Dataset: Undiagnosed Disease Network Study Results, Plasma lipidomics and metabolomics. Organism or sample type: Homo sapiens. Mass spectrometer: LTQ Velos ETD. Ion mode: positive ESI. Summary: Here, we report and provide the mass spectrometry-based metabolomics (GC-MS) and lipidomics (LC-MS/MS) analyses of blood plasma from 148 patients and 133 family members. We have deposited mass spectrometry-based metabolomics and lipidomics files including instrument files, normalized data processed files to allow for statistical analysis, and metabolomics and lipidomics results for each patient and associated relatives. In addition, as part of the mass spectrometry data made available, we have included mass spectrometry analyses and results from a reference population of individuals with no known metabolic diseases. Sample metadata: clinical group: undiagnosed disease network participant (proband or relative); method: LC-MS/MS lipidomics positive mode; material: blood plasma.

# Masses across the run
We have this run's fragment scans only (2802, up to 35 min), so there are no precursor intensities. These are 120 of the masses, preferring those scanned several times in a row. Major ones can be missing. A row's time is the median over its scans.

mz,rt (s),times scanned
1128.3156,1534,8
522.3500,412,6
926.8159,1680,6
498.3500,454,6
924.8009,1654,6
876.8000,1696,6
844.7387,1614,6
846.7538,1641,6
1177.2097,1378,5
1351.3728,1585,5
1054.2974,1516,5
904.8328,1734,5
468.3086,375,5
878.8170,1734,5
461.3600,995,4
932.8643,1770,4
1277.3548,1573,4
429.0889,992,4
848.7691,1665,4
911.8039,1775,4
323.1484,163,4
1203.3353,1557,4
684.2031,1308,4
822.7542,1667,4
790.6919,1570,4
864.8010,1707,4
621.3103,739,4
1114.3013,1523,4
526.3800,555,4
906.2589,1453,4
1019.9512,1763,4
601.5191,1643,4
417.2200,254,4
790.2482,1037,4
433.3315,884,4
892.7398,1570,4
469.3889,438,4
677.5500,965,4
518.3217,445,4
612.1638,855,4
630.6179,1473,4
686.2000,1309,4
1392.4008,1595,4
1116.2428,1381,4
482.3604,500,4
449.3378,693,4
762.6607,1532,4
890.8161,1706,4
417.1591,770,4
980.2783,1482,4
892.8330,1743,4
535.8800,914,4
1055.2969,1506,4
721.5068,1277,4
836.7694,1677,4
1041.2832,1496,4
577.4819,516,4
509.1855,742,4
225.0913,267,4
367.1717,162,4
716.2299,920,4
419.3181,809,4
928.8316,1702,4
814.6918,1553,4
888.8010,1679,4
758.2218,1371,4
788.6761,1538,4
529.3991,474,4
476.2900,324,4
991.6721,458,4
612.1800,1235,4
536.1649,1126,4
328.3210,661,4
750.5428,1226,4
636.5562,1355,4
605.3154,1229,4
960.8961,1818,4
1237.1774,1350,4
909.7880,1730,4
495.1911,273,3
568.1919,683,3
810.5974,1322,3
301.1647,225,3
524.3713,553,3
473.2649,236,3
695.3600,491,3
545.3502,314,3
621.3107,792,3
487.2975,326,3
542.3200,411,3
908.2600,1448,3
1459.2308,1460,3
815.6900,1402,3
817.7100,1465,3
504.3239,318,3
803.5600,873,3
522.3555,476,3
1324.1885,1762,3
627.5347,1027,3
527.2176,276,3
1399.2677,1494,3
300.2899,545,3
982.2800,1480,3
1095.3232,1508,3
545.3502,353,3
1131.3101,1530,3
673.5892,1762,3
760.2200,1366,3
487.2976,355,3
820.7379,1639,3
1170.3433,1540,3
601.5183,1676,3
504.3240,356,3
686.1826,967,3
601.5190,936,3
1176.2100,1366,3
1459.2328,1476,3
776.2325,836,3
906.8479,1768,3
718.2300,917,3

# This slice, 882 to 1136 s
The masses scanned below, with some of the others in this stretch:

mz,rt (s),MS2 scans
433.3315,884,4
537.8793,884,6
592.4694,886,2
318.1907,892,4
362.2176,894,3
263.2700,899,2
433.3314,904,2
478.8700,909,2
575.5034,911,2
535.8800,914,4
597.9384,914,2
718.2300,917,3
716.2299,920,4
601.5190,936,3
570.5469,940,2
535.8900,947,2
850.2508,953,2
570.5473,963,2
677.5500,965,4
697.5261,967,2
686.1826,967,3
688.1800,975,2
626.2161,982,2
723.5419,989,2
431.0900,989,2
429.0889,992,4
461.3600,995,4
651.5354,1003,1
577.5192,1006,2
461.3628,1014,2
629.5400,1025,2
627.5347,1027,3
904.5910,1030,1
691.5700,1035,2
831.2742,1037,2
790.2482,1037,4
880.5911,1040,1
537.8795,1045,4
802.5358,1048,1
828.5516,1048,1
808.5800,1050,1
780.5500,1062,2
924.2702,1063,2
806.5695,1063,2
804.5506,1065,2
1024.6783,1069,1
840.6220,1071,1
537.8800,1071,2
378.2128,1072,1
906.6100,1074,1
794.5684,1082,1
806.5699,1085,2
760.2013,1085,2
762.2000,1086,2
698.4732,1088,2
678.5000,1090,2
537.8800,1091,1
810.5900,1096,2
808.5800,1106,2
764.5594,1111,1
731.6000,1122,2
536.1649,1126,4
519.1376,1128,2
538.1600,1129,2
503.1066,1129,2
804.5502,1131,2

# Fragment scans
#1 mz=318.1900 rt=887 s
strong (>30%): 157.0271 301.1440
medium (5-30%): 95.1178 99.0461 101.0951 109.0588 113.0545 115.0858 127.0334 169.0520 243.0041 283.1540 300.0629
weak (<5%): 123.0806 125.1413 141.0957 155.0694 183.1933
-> Composition C15H28NO6+; not identified further. This scan alone may not settle the call. Some main peaks are unassigned, so the spectrum may be mixed.

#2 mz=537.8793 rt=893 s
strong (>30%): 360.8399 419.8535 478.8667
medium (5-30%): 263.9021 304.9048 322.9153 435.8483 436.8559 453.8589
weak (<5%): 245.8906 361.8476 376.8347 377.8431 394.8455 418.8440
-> Reads as inorganic or metal-containing ion.

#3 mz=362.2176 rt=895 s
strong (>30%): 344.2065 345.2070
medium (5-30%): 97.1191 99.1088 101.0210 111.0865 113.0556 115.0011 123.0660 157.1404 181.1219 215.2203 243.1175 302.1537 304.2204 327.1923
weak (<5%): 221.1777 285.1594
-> Losses from the precursor: H2O to 344.2065. Tentative composition C17H32NO7+. This scan alone may not settle the call.

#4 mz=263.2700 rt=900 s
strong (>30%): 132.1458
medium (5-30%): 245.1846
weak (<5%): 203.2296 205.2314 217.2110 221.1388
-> Tentative composition C14H35N2O2+. This scan alone may not settle the call. Some main peaks are unassigned, so the spectrum may be mixed.

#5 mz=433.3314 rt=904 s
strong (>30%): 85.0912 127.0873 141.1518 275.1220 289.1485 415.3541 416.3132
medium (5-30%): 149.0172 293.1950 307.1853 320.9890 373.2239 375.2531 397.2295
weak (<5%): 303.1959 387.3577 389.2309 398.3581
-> Tentative composition C27H45O4+. This scan alone may not settle the call. Some main peaks are unassigned, so the spectrum may be mixed.

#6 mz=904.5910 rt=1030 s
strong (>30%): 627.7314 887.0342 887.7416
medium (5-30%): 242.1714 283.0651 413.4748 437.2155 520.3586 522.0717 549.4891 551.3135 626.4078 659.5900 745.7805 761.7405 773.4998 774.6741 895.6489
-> Peaks explained: 549.4891 C35H65O4+, 437.2155 C16H38O11P+. Tentative composition C47H87NO13P+. Some main peaks are unassigned, so the spectrum may be mixed.

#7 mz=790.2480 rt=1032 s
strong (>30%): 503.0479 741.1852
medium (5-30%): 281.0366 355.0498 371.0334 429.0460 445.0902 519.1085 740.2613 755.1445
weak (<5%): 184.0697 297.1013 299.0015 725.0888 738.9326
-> Reads as siloxane background ion. This scan alone may not settle the call.

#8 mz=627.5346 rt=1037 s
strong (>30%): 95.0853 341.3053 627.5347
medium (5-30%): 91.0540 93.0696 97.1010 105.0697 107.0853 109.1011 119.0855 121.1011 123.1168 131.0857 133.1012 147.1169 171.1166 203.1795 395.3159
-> Assigned product ions: 341.3053 C21H41O3+, 119.0855 C9H11+, 95.0853 C7H11+. Tentative composition C41H71O4+.

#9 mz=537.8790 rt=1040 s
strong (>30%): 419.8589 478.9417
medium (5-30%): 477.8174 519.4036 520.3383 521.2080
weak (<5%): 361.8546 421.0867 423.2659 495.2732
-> Reads as inorganic or metal-containing ion.

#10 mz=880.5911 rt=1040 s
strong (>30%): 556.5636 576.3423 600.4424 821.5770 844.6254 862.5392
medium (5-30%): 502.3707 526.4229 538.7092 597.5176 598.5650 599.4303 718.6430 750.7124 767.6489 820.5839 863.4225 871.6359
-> Tentative composition C45H87NO13P+. This scan alone may not settle the call.

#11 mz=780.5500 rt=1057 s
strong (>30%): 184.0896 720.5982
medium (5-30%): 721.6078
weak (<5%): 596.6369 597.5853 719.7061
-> A weak lead: PC 36:5, C44H78NO8P, [M+H]+. This scan alone may not settle the call.

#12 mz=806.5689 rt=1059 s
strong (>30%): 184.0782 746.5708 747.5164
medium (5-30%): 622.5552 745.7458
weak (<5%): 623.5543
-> Tentative composition C46H81NO8P+.

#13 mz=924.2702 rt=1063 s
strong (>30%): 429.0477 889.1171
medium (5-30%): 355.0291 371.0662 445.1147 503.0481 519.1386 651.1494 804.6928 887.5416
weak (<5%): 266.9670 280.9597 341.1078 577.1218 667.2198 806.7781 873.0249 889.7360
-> Reads as siloxane background ion. This scan alone may not settle the call.

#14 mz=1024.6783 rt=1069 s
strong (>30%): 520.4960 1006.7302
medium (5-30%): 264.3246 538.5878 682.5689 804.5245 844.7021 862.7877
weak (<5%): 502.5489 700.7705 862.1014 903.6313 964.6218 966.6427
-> Tentative composition C52H98NO18+. This scan alone may not settle the call. Some main peaks are unassigned, so the spectrum may be mixed.

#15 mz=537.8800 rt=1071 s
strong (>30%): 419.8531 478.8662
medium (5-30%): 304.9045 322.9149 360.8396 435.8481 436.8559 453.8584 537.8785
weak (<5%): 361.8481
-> Reads as inorganic or metal-containing ion.

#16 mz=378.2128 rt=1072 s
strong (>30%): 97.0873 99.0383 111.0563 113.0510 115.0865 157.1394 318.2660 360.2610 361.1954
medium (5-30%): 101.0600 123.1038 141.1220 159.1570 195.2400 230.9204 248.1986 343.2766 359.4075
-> Tentative composition C17H32NO8+. This scan alone may not settle the call.

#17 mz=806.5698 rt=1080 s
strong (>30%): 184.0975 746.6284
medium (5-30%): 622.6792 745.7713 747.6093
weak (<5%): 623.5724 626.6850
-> C46H81NO8P+; most likely C46H80NO8P as [M+H]+. No structure assigned. This scan alone may not settle the call.

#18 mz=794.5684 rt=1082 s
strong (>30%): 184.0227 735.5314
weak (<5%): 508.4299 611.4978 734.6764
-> Tentative composition C45H81NO8P+. This scan alone may not settle the call.

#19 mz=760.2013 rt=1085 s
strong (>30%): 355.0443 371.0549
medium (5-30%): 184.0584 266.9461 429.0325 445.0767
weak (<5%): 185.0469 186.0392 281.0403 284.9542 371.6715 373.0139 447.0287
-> Reads as siloxane background ion. This scan alone may not settle the call.

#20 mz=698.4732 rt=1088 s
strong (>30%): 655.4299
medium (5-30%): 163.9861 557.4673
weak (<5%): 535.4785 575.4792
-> C36H70NNaO8P+; most likely C36H70NO8P as [M+Na]+. No structure assigned. This scan alone may not settle the call.

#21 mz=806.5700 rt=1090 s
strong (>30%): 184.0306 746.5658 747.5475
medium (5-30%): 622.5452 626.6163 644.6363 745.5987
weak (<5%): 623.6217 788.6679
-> Tentative composition C46H81NO8P+.

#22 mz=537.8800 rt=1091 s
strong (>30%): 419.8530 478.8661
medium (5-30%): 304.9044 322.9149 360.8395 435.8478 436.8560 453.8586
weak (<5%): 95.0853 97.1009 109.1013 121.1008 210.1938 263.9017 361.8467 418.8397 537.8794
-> Reads as inorganic or metal-containing ion.

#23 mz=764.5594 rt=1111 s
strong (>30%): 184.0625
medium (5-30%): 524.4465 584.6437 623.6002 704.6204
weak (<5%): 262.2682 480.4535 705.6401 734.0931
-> Tentative composition C44H79NO7P+. Some main peaks are unassigned, so the spectrum may be mixed.

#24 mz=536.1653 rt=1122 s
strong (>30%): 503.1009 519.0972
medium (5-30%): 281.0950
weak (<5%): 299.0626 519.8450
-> Reads as siloxane background ion. This scan alone may not settle the call.

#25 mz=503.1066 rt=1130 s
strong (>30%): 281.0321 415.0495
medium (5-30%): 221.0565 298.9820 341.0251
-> Reads as siloxane background ion. This scan alone may not settle the call.

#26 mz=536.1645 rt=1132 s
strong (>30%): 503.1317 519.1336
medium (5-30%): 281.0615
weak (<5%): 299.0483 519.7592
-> Reads as siloxane background ion. This scan alone may not settle the call.

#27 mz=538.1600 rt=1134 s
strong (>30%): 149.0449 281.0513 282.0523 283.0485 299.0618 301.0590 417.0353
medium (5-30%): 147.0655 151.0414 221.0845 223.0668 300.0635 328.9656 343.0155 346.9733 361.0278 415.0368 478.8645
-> Low-mass fragments fit 149.0449 C5H9O5+, 147.0655 C6H11O4+.

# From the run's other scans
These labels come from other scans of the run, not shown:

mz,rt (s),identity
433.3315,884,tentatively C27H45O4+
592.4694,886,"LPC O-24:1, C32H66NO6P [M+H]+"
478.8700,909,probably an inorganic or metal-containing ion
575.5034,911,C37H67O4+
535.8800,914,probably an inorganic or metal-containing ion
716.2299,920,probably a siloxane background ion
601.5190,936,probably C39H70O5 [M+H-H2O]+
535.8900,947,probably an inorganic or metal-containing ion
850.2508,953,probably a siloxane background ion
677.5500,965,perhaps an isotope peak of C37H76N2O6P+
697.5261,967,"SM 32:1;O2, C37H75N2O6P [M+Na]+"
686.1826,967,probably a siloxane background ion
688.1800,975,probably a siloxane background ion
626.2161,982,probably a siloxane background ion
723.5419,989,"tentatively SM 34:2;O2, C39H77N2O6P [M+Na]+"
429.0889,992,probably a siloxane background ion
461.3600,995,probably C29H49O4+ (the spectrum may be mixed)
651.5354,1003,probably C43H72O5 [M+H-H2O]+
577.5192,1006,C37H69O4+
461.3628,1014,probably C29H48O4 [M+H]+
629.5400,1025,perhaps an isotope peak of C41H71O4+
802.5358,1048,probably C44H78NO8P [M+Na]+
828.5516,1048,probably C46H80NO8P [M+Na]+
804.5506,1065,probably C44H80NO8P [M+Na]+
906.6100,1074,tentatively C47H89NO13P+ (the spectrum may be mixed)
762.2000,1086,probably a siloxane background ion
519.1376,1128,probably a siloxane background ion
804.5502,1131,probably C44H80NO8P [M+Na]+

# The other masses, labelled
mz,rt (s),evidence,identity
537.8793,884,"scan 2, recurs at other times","probably an inorganic or metal-containing ion (perhaps background, or a peak's tail)"
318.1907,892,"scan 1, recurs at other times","probably C15H28NO6+ (the spectrum may be mixed) (perhaps background, or a peak's tail)"
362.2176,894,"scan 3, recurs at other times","tentatively C17H32NO7+ (perhaps background, or a peak's tail)"
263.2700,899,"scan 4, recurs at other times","tentatively C14H35N2O2+ (the spectrum may be mixed) (perhaps background, or a peak's tail)"
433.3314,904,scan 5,tentatively C27H45O4+ (the spectrum may be mixed)
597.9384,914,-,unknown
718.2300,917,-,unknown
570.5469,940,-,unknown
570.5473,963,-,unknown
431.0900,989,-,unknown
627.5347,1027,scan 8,tentatively C41H71O4+
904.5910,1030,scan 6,tentatively C47H87NO13P+ (the spectrum may be mixed)
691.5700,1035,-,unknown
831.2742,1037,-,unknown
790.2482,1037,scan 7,probably a siloxane background ion
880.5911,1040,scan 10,tentatively C45H87NO13P+
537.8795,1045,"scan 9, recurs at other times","probably an inorganic or metal-containing ion (perhaps background, or a peak's tail)"
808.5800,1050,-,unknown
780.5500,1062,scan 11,"tentatively PC 36:5, C44H78NO8P [M+H]+"
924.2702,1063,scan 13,probably a siloxane background ion
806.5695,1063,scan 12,tentatively C46H81NO8P+
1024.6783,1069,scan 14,tentatively C52H98NO18+ (the spectrum may be mixed)
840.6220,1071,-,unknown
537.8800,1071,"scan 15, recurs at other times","probably an inorganic or metal-containing ion (perhaps background, or a peak's tail)"
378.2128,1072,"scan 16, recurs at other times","tentatively C17H32NO8+ (perhaps background, or a peak's tail)"
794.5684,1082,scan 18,tentatively C45H81NO8P+
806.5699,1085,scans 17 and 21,probably C46H80NO8P [M+H]+
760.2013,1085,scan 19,probably a siloxane background ion
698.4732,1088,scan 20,probably C36H70NO8P [M+Na]+
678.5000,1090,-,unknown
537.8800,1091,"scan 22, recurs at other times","probably an inorganic or metal-containing ion (perhaps background, or a peak's tail)"
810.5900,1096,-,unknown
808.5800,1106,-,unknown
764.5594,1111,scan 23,tentatively C44H79NO7P+ (the spectrum may be mixed)
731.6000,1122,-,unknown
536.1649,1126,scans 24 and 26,probably a siloxane background ion
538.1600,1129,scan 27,unknown
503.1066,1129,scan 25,probably a siloxane background ion